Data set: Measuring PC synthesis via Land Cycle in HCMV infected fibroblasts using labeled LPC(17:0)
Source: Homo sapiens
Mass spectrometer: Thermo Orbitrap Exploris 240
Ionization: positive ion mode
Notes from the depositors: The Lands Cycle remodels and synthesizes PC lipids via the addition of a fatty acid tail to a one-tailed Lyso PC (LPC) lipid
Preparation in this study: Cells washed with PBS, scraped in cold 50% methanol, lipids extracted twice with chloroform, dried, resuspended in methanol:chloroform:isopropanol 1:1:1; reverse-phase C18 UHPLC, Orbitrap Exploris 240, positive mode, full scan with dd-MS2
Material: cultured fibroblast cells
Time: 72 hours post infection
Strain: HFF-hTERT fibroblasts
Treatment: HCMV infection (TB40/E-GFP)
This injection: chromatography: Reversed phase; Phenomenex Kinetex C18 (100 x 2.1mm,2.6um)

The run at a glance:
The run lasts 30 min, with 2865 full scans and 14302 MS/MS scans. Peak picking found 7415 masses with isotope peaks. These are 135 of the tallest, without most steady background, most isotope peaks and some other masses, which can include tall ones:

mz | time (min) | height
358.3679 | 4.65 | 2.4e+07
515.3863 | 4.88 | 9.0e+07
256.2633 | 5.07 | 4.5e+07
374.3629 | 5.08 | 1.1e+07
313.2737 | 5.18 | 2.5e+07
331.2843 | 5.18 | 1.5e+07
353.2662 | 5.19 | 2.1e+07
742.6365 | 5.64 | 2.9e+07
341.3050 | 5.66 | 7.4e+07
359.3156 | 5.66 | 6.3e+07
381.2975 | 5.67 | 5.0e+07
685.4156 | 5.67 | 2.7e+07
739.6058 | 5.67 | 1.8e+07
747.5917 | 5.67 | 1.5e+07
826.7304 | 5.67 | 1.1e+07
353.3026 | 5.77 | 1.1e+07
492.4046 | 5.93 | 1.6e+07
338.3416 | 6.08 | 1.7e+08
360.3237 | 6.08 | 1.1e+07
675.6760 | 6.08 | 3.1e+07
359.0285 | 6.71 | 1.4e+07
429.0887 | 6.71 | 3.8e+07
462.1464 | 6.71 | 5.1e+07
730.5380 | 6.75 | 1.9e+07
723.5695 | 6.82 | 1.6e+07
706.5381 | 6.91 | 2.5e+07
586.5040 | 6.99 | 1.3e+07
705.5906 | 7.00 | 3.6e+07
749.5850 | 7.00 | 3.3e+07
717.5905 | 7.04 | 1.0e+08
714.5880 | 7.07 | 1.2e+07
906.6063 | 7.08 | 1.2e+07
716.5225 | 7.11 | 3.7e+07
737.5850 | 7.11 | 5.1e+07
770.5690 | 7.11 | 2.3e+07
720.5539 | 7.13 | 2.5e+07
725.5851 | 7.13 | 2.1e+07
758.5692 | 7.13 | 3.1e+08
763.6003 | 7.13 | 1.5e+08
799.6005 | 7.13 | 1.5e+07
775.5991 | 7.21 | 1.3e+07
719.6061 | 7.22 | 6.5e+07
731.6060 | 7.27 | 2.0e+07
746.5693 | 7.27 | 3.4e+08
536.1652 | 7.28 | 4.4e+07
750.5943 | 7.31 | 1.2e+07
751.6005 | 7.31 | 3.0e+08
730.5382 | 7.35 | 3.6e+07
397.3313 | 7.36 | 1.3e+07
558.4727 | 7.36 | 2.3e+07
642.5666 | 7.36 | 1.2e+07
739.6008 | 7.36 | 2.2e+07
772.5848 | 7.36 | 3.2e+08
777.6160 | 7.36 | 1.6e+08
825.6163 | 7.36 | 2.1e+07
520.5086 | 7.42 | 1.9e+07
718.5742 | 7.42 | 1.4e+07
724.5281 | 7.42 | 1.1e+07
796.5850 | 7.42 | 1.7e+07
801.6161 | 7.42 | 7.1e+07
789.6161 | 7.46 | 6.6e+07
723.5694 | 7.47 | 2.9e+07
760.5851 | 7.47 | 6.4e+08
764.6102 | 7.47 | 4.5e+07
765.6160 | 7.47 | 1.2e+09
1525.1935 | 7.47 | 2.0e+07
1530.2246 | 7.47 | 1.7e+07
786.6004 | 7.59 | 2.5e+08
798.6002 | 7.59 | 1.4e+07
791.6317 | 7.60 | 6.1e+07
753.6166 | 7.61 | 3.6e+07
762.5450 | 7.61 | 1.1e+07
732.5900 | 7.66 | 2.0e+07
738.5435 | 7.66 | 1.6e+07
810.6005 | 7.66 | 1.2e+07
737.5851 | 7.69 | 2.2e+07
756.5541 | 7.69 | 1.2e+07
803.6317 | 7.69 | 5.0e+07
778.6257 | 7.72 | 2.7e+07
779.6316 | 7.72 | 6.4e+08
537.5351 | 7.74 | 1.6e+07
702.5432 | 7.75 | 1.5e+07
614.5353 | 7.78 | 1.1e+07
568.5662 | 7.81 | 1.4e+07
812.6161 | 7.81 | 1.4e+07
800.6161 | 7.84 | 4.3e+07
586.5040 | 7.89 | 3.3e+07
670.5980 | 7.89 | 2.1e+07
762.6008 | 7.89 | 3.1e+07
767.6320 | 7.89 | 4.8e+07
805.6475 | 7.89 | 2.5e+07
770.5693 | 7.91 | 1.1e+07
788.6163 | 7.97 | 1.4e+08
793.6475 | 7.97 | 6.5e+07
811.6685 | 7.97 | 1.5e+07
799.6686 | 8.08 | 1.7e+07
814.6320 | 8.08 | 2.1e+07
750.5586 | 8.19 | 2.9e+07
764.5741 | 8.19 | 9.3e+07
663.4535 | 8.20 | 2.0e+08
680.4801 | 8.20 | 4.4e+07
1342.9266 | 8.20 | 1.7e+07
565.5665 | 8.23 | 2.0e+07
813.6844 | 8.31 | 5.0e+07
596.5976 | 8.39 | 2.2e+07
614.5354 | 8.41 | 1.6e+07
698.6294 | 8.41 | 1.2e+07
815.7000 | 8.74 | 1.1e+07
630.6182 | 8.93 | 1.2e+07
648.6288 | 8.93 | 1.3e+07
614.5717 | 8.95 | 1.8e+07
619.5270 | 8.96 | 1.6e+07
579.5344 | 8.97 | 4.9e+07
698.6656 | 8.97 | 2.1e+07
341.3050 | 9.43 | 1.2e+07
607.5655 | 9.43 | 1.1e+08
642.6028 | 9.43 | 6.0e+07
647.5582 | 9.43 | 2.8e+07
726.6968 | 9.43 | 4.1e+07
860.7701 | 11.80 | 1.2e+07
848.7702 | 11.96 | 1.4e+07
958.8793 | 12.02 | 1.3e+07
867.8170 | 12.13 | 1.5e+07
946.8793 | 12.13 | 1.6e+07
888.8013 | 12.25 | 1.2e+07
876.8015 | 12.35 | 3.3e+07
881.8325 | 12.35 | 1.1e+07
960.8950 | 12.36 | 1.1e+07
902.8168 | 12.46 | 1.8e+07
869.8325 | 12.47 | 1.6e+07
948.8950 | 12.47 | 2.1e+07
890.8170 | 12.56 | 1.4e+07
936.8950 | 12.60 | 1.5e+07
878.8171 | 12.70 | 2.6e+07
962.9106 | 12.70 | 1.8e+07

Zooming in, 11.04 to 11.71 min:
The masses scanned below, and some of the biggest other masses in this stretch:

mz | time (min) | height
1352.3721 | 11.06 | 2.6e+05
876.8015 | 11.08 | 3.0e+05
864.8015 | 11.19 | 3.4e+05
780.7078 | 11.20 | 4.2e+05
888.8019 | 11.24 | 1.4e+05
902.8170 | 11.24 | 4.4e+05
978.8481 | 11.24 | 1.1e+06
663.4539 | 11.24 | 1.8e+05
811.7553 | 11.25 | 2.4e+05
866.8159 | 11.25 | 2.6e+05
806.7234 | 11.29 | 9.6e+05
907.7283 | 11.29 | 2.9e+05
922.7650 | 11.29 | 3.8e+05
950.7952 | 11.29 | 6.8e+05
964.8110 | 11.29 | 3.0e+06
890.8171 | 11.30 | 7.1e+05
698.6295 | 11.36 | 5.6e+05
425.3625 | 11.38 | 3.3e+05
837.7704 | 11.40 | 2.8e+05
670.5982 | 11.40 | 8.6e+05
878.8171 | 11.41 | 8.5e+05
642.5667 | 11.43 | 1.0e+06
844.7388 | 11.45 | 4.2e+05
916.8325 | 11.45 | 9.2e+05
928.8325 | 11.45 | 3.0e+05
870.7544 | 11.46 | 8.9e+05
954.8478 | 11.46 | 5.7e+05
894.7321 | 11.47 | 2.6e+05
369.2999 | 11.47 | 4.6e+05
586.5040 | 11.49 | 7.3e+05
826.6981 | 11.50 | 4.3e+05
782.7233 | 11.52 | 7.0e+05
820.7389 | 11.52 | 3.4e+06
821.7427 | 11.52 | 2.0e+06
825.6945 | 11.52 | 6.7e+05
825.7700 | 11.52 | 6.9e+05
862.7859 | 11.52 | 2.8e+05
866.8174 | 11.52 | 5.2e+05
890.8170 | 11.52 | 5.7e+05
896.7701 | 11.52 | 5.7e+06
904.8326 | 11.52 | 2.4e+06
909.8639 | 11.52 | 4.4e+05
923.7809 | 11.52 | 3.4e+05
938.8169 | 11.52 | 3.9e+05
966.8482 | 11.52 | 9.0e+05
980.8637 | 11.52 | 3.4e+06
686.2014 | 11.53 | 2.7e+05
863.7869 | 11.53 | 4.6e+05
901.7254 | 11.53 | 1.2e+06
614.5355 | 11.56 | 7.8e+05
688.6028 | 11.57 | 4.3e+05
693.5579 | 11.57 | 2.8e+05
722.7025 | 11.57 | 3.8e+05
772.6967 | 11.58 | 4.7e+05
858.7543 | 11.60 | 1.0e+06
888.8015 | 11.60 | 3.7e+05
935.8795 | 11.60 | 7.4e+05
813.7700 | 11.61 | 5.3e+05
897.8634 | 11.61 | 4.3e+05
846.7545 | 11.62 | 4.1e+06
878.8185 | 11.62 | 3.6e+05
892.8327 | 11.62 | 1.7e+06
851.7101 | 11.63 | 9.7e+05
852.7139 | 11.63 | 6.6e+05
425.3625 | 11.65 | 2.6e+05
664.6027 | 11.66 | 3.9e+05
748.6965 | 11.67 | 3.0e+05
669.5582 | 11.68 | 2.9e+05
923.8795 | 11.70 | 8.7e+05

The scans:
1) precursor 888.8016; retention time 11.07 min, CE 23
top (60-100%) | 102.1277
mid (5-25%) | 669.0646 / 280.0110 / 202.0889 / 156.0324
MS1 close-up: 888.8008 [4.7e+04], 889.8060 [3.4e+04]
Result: Best ion formula, uncertain: C56H106NO6+. Likely class: Glycerolipids.

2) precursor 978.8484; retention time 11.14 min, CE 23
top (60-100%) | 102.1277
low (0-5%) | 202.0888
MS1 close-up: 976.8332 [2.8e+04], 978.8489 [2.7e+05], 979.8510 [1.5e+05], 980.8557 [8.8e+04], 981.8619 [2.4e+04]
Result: Best ion formula, uncertain: C63H112NO6+.
Assigned peaks:
  m/z 102.1277 C6H16N+

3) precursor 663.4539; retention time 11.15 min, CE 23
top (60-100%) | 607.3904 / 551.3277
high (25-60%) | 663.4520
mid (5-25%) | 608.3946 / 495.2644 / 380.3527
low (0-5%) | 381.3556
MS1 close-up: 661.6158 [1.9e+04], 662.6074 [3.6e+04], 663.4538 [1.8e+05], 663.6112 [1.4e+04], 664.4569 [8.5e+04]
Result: [M+H]+ of C42H63O4P, probably Tris(2,4-di-tert-butylphenyl)phosphate, CC(C)(C)c1ccc(OP(=O)(Oc2ccc(C(C)(C)C)cc2C(C)(C)C)Oc2ccc(C(C)(C)C)cc2C(C)(C)C)c(C(C)(C)C)c1. Likely class: Organic phosphoric acids and derivatives.
Assigned peaks:
  m/z 663.4520 C42H64O4P+ precursor
  m/z 607.3904 C38H56O4P+ loss of C4H8
  m/z 551.3277 C34H48O4P+
  m/z 495.2644 C30H40O4P+
Structure candidates for C42H63O4P [M+H]+, most likely first:
  Tris(2,4-di-tert-butylphenyl)phosphate, CC(C)(C)c1ccc(OP(=O)(Oc2ccc(C(C)(C)C)cc2C(C)(C)C)Oc2ccc(C(C)(C)C)cc2C(C)(C)C)c(C(C)(C)C)c1: 0.78
  not listed: 0.22

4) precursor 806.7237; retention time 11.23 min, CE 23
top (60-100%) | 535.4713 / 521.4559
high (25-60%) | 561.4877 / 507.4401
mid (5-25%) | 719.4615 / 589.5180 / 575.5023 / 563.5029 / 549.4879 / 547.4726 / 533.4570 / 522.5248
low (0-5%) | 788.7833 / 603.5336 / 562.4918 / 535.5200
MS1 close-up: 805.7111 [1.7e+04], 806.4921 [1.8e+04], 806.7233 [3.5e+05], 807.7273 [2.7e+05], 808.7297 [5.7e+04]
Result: Level 3: TG 47:2 | C50H92O6 | [M+NH4]+. Only the total of carbons and double bonds is known.
Assigned peaks:
  m/z 603.5336 C39H71O4+
  m/z 589.5180 C38H69O4+
  m/z 575.5023 C37H67O4+
  m/z 563.5029 C36H67O4+
  m/z 561.4877 C36H65O4+
  m/z 549.4879 C35H65O4+
  m/z 547.4726 C35H63O4+
  m/z 535.4713 C34H63O4+
  m/z 533.4570 C34H61O4+
  m/z 522.5248 C34H68NO2+
  m/z 521.4559 C33H61O4+
  m/z 507.4401 C32H59O4+

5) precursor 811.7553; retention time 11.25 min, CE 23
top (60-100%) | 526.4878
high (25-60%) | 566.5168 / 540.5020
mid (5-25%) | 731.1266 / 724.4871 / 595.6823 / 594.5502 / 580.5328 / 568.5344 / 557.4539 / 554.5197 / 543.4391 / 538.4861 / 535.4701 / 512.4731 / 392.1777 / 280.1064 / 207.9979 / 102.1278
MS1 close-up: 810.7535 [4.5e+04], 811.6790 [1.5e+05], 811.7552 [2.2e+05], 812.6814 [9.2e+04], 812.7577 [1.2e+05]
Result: Best ion formula, uncertain: C50H100NO6+. What was isolated is the M+1 isotope of that ion.

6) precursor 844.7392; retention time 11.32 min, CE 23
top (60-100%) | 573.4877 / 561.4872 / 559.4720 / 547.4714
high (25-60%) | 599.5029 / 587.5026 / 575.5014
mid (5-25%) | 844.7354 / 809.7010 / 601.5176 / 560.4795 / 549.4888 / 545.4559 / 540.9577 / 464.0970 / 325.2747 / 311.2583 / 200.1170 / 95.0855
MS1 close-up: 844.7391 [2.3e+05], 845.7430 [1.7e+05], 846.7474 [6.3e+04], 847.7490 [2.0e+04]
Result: Lipid: TG 50:4 (C53H94O6, [M+NH4]+).
Assigned peaks:
  m/z 844.7354 C53H98NO6+ precursor
  m/z 809.7010 C53H93O5+ loss of H2O + NH3
  m/z 601.5176 C39H69O4+
  m/z 599.5029 C39H67O4+
  m/z 587.5026 C38H67O4+
  m/z 573.4877 C37H65O4+
  m/z 561.4872 C36H65O4+
  m/z 559.4720 C36H63O4+
  m/z 549.4888 C35H65O4+
  m/z 547.4714 C35H63O4+
  m/z 545.4559 C35H61O4+
  m/z 311.2583 C19H35O3+
  m/z 95.0855 C7H11+

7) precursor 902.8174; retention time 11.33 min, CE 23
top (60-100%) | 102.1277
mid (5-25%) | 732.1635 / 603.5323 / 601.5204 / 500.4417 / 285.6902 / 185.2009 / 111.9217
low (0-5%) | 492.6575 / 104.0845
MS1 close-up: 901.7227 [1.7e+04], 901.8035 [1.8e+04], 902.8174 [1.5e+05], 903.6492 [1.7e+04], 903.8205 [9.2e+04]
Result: Composition C57H108NO6+; not identified further.
Assigned peaks:
  m/z 601.5204 C39H69O4+

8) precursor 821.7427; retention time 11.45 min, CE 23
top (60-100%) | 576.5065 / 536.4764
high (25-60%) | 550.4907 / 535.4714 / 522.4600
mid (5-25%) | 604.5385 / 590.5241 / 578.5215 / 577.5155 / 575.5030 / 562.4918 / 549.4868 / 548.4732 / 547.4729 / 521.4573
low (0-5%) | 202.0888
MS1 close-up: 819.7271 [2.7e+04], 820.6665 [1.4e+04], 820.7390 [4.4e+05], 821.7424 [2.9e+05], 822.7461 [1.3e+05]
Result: Composition C51H98NO6+; not identified further. What was isolated is the M+1 isotope of that ion.

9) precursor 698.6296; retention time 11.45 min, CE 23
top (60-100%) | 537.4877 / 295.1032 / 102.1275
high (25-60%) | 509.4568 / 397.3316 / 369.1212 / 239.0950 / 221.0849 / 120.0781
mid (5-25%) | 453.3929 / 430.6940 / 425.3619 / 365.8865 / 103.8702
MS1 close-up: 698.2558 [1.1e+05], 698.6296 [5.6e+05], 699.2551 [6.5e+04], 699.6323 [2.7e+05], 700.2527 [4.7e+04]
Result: Composition C42H84NO6+; not identified further. Likely class: Glycerolipids.
Assigned peaks:
  m/z 537.4877 C34H65O4+
  m/z 509.4568 C32H61O4+
  m/z 453.3929 C28H53O4+
  m/z 425.3619 C26H49O4+
  m/z 397.3316 C24H45O4+

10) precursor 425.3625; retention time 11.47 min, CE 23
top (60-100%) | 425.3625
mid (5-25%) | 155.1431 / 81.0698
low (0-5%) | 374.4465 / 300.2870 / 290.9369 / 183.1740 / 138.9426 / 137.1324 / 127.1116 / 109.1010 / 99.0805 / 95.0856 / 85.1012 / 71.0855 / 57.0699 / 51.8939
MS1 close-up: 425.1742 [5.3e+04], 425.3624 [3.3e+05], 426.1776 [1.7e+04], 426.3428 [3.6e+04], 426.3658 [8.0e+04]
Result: Composition C26H49O4+; not identified further. Possibly formed in the source.
Assigned peaks:
  m/z 425.3625 C26H49O4+ precursor
  m/z 183.1740 C12H23O+
  m/z 155.1431 C10H19O+
  m/z 137.1324 C10H17+
  m/z 127.1116 C8H15O+
  m/z 109.1010 C8H13+
  m/z 99.0805 C6H11O+
  m/z 95.0856 C7H11+
  m/z 85.1012 C6H13+
  m/z 81.0698 C6H9+
  m/z 71.0855 C5H11+
  m/z 57.0699 C4H9+

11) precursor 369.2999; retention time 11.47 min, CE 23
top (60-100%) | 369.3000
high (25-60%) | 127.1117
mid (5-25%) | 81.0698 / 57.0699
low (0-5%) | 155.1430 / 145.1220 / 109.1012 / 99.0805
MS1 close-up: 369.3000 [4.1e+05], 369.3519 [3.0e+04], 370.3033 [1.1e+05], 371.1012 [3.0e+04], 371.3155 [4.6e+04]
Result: Composition C22H41O4+; not identified further. Likely class: Fatty Acyls. Possibly formed in the source.
Assigned peaks:
  m/z 369.3000 C22H41O4+ precursor
  m/z 155.1430 C10H19O+
  m/z 145.1220 C8H17O2+
  m/z 127.1117 C8H15O+
  m/z 109.1012 C8H13+
  m/z 99.0805 C6H11O+
  m/z 81.0698 C6H9+
  m/z 57.0699 C4H9+

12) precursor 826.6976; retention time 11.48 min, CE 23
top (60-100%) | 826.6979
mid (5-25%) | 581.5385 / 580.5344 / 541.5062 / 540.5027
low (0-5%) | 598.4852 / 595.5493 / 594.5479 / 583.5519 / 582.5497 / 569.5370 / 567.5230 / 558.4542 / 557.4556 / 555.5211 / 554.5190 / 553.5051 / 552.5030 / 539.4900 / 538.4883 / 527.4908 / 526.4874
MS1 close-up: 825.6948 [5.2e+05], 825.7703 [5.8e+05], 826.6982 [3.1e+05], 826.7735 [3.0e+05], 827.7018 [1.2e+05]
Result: Composition C51H94NaO6+; not identified further. What was isolated is the M+1 isotope of that ion.

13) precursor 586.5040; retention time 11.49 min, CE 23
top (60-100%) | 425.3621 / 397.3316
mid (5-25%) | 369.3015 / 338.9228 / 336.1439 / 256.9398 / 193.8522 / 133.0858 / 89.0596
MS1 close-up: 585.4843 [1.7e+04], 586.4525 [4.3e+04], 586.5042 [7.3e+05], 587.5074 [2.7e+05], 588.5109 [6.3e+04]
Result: Best ion formula, uncertain: C34H68NO6+.
Assigned peaks:
  m/z 425.3621 C26H49O4+
  m/z 397.3316 C24H45O4+

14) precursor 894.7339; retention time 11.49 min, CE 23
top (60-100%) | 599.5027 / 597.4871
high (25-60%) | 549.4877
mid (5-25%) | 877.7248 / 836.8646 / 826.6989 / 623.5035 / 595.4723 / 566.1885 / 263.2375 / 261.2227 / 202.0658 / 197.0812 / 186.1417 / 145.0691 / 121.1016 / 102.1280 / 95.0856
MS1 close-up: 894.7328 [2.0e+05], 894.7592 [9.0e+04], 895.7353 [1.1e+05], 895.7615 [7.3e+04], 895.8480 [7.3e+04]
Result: No confident formula. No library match.

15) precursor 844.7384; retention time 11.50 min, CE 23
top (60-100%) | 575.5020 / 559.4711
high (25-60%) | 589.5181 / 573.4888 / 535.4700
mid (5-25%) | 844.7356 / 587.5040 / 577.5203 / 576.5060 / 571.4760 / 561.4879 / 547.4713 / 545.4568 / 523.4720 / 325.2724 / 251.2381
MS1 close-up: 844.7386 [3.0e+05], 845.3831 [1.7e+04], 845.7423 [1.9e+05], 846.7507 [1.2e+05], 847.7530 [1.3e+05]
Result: Level 3: TG 50:4 | C53H94O6 | [M+NH4]+. Only the total of carbons and double bonds is known.
Assigned peaks:
  m/z 844.7356 C53H98NO6+ precursor
  m/z 589.5181 C38H69O4+
  m/z 587.5040 C38H67O4+
  m/z 577.5203 C37H69O4+
  m/z 575.5020 C37H67O4+
  m/z 573.4888 C37H65O4+
  m/z 561.4879 C36H65O4+
  m/z 559.4711 C36H63O4+
  m/z 547.4713 C35H63O4+
  m/z 545.4568 C35H61O4+
  m/z 523.4720 C33H63O4+

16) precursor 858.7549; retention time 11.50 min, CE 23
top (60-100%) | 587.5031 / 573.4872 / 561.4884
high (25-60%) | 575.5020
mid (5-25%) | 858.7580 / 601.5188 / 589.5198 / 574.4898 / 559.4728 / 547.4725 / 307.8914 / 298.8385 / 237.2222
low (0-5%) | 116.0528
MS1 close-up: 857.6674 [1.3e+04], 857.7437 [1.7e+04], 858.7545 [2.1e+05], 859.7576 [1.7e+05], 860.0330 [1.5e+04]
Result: Lipid: TG 51:4 (C54H96O6, [M+NH4]+). Sum composition; the individual chains are not resolved.
Assigned peaks:
  m/z 858.7580 C54H100NO6+ precursor
  m/z 601.5188 C39H69O4+
  m/z 589.5198 C38H69O4+
  m/z 587.5031 C38H67O4+
  m/z 575.5020 C37H67O4+
  m/z 573.4872 C37H65O4+
  m/z 561.4884 C36H65O4+
  m/z 559.4728 C36H63O4+
  m/z 547.4725 C35H63O4+
  m/z 237.2222 C16H29O+

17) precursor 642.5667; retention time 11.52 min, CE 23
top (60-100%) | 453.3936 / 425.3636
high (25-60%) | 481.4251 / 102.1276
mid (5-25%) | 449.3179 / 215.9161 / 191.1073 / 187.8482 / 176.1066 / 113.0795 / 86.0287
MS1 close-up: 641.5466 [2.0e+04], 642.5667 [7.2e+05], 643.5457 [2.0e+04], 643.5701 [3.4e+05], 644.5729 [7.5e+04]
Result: Composition C38H76NO6+; not identified further.
Assigned peaks:
  m/z 481.4251 C30H57O4+
  m/z 453.3936 C28H53O4+
  m/z 425.3636 C26H49O4+
  m/z 191.1073 C12H15O2+
  m/z 176.1066 C11H14NO+

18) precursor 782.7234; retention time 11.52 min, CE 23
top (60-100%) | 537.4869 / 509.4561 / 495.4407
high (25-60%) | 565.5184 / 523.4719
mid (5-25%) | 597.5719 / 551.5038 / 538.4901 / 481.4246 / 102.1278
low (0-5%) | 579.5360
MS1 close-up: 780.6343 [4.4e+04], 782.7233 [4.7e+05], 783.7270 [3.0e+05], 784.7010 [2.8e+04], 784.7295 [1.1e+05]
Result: Composition C48H96NO6+; not identified further. Likely class: Glycerolipids.
Assigned peaks:
  m/z 579.5360 C37H71O4+
  m/z 565.5184 C36H69O4+
  m/z 551.5038 C35H67O4+
  m/z 537.4869 C34H65O4+
  m/z 523.4719 C33H63O4+
  m/z 509.4561 C32H61O4+
  m/z 495.4407 C31H59O4+
  m/z 481.4246 C30H57O4+

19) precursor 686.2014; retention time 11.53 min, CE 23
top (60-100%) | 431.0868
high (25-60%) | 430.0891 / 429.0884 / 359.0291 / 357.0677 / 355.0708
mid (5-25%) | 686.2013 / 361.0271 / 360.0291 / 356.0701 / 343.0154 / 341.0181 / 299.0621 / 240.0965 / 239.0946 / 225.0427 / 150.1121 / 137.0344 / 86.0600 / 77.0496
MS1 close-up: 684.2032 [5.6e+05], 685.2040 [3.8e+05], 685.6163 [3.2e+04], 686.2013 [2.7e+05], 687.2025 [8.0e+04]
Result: No confident formula. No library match.

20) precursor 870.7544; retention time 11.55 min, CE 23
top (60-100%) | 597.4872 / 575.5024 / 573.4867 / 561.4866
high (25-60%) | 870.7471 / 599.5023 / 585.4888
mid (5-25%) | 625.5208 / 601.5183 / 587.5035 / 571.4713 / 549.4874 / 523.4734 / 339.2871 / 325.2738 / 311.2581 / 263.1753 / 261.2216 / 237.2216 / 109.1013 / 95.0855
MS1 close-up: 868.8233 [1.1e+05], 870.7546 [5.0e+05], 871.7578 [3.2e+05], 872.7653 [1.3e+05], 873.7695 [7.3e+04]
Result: Level 3: TG 52:5 | C55H96O6 | [M+NH4]+. Sum composition; the individual chains are not resolved.
Assigned peaks:
  m/z 870.7471 C55H100NO6+ precursor
  m/z 601.5183 C39H69O4+
  m/z 599.5023 C39H67O4+
  m/z 597.4872 C39H65O4+
  m/z 587.5035 C38H67O4+
  m/z 585.4888 C38H65O4+
  m/z 575.5024 C37H67O4+
  m/z 573.4867 C37H65O4+
  m/z 571.4713 C37H63O4+
  m/z 561.4866 C36H65O4+
  m/z 549.4874 C35H65O4+
  m/z 523.4734 C33H63O4+
  m/z 325.2738 C20H37O3+
  m/z 311.2581 C19H35O3+
  m/z 261.2216 C18H29O+
  m/z 237.2216 C16H29O+
  m/z 109.1013 C8H13+
  m/z 95.0855 C7H11+

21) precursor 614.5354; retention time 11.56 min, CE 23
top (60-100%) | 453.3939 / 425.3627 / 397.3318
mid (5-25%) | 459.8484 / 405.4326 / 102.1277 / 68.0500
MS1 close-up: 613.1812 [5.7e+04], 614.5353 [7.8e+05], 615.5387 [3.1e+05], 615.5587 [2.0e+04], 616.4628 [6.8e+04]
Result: Composition C36H72NO6+; not identified further. Likely class: Glycerolipids.
Assigned peaks:
  m/z 453.3939 C28H53O4+
  m/z 425.3627 C26H49O4+
  m/z 397.3318 C24H45O4+

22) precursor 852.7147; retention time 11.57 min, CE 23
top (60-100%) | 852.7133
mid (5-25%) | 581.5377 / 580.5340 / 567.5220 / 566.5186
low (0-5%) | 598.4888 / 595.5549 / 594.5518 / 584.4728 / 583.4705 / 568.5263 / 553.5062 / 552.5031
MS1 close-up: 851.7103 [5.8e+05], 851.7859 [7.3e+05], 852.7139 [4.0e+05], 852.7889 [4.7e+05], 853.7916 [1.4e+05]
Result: Composition C53H96NaO6+; not identified further. What was isolated is the M+1 isotope of that ion. The spectrum may be mixed.

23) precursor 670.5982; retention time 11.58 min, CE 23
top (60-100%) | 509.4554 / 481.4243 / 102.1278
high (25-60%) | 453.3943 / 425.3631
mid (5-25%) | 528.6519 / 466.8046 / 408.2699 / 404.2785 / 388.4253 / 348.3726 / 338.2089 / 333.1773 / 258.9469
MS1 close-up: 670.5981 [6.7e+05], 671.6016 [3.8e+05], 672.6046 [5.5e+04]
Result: Composition C40H80NO6+; not identified further. Likely class: Glycerolipids.
Assigned peaks:
  m/z 509.4554 C32H61O4+
  m/z 481.4243 C30H57O4+
  m/z 453.3943 C28H53O4+
  m/z 425.3631 C26H49O4+

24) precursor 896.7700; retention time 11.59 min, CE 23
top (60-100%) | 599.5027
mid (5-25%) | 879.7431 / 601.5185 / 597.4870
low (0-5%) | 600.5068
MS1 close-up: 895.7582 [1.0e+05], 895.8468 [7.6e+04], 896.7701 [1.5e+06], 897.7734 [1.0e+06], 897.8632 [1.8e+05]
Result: triacylglycerol; TG 54:6; C57H98O6; [M+NH4]+.
Assigned peaks:
  m/z 879.7431 C57H99O6+ loss of NH3
  m/z 601.5185 C39H69O4+
  m/z 599.5027 C39H67O4+
  m/z 597.4870 C39H65O4+

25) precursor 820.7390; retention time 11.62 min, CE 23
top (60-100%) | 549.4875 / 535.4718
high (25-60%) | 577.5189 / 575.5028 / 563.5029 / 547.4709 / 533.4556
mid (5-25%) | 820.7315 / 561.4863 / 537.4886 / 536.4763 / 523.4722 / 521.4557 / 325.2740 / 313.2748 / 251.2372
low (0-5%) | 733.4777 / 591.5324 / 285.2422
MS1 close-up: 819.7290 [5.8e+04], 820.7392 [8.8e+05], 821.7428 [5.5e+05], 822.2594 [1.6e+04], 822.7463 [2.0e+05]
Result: Level 3: TG 48:2 | C51H94O6 | [M+NH4]+.
Assigned peaks:
  m/z 820.7315 C51H98NO6+ precursor
  m/z 577.5189 C37H69O4+
  m/z 575.5028 C37H67O4+
  m/z 563.5029 C36H67O4+
  m/z 561.4863 C36H65O4+
  m/z 549.4875 C35H65O4+
  m/z 547.4709 C35H63O4+
  m/z 537.4886 C34H65O4+
  m/z 535.4718 C34H63O4+
  m/z 533.4556 C34H61O4+
  m/z 523.4722 C33H63O4+
  m/z 521.4557 C33H61O4+
  m/z 325.2740 C20H37O3+
  m/z 285.2422 C17H33O3+
  m/z 251.2372 C17H31O+

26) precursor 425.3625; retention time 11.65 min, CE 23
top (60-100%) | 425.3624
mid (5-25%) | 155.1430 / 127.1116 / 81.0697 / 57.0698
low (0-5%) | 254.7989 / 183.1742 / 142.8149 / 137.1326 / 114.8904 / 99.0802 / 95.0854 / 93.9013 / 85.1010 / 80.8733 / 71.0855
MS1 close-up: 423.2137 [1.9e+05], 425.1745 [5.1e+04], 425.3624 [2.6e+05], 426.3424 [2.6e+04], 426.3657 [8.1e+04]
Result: Composition C26H49O4+; not identified further. Possibly formed in the source.
Assigned peaks:
  m/z 425.3624 C26H49O4+ precursor
  m/z 183.1742 C12H23O+
  m/z 155.1430 C10H19O+
  m/z 137.1326 C10H17+
  m/z 127.1116 C8H15O+
  m/z 99.0802 C6H11O+
  m/z 95.0854 C7H11+
  m/z 85.1010 C6H13+
  m/z 81.0697 C6H9+
  m/z 71.0855 C5H11+
  m/z 57.0698 C4H9+

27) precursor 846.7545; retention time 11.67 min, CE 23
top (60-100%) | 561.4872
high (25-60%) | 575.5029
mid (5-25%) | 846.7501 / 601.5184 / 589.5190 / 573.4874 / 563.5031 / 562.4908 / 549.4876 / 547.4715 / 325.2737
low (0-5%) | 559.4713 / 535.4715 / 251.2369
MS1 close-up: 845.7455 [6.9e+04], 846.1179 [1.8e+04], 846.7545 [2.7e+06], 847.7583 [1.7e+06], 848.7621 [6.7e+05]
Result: triacylglycerol; TG 50:3; C53H96O6; [M+NH4]+. Sum composition; the individual chains are not resolved.
Assigned peaks:
  m/z 846.7501 C53H100NO6+ precursor
  m/z 601.5184 C39H69O4+
  m/z 589.5190 C38H69O4+
  m/z 575.5029 C37H67O4+
  m/z 573.4874 C37H65O4+
  m/z 563.5031 C36H67O4+
  m/z 561.4872 C36H65O4+
  m/z 559.4713 C36H63O4+
  m/z 549.4876 C35H65O4+
  m/z 547.4715 C35H63O4+
  m/z 535.4715 C34H63O4+
  m/z 325.2737 C20H37O3+
  m/z 251.2369 C17H31O+

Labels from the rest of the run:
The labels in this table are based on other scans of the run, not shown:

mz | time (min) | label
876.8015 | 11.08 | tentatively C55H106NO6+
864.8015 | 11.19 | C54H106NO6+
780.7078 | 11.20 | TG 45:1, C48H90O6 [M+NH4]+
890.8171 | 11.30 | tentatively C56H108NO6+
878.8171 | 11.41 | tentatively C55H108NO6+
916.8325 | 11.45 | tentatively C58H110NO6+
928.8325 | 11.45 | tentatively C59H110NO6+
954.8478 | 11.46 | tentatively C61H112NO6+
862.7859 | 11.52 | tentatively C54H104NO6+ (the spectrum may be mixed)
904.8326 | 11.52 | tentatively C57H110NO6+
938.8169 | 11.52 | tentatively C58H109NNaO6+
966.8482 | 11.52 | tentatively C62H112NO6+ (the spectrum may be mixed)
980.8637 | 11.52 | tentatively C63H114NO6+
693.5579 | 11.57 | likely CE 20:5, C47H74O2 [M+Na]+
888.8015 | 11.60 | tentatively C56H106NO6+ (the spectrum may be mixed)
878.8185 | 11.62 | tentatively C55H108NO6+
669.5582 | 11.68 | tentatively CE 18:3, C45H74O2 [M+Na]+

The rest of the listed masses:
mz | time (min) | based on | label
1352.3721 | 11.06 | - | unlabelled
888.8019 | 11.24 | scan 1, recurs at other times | tentatively C56H106NO6+ (perhaps background, or a peak's tail)
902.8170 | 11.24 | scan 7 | C57H108NO6+
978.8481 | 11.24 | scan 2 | tentatively C63H112NO6+
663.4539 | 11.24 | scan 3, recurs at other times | likely Tris(2,4-di-tert-butylphenyl)phosphate, C42H63O4P [M+H]+, usually a lab contaminant (perhaps background, or a peak's tail)
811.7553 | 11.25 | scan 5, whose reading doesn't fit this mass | unlabelled
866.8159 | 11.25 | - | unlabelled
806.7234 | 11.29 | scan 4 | TG 47:2, C50H92O6 [M+NH4]+
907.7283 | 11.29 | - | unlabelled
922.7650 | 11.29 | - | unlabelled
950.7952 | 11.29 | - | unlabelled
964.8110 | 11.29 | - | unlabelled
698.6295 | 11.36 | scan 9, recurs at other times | C42H84NO6+ (perhaps background, or a peak's tail)
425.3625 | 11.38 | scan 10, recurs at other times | C26H49O4+ (perhaps background, or a peak's tail)
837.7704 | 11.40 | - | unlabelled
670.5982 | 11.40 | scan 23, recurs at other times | C40H80NO6+ (perhaps background, or a peak's tail)
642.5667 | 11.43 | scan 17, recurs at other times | C38H76NO6+ (perhaps background, or a peak's tail)
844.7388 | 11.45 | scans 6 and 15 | TG 50:4, C53H94O6 [M+NH4]+
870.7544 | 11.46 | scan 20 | TG 52:5, C55H96O6 [M+NH4]+
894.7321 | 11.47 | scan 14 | unlabelled
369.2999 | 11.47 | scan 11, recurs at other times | C22H41O4+ (perhaps background, or a peak's tail)
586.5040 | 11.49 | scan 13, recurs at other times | tentatively C34H68NO6+ (perhaps background, or a peak's tail)
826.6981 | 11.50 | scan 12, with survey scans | probably an isotope peak of 825.6945
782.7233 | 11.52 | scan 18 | C48H96NO6+
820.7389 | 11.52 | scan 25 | TG 48:2, C51H94O6 [M+NH4]+
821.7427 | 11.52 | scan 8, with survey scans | probably an isotope peak of 820.7389
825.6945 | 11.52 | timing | probably [M+Na]+ of the molecule that gives 820.7389 (TG 48:2)
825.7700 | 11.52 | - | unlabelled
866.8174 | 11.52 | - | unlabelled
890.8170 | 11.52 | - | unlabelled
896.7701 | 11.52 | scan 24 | TG 54:6, C57H98O6 [M+NH4]+
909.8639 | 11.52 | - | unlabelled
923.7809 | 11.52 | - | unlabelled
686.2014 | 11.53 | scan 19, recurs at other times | unlabelled (perhaps background, or a peak's tail)
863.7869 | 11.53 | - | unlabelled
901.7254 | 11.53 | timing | probably [M+Na]+ of the molecule that gives 896.7701 (TG 54:6)
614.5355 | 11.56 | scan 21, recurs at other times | C36H72NO6+ (perhaps background, or a peak's tail)
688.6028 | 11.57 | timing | probably [M+NH4]+ of the molecule that gives 693.5579 (likely CE 20:5)
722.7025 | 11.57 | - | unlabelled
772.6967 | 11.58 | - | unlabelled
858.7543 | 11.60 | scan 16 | TG 51:4, C54H96O6 [M+NH4]+
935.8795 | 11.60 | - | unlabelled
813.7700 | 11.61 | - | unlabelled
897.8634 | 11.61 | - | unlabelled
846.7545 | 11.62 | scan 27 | TG 50:3, C53H96O6 [M+NH4]+
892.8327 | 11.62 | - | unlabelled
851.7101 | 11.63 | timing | probably [M+Na]+ of the molecule that gives 846.7545 (TG 50:3)
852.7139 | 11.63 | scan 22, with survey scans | probably an isotope peak of 851.7101
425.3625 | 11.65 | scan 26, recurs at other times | C26H49O4+ (perhaps background, or a peak's tail)
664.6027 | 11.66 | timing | probably [M+NH4]+ of the molecule that gives 669.5582 (tentatively CE 18:3)
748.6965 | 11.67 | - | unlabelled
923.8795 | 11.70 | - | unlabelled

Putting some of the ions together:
- At 11.52 min, 2 masses probably come from one molecule, TG 54:6 (C57H98O6): 896.7701 [M+NH4]+ and 901.7254 [M+Na]+.
- At 11.52 min, 2 masses probably come from one molecule, TG 48:2 (C51H94O6): 820.7389 [M+NH4]+ and 825.6945 [M+Na]+.
- At 11.57 min, 2 masses probably come from one molecule, likely CE 20:5 (C47H74O2): 693.5579 [M+Na]+ and 688.6028 [M+NH4]+.
- At 11.62 min, 2 masses probably come from one molecule, TG 50:3 (C53H96O6): 846.7545 [M+NH4]+ and 851.7101 [M+Na]+.
- At 11.68 min, 2 masses probably come from one molecule, tentatively CE 18:3 (C45H74O2): 669.5582 [M+Na]+ and 664.6027 [M+NH4]+.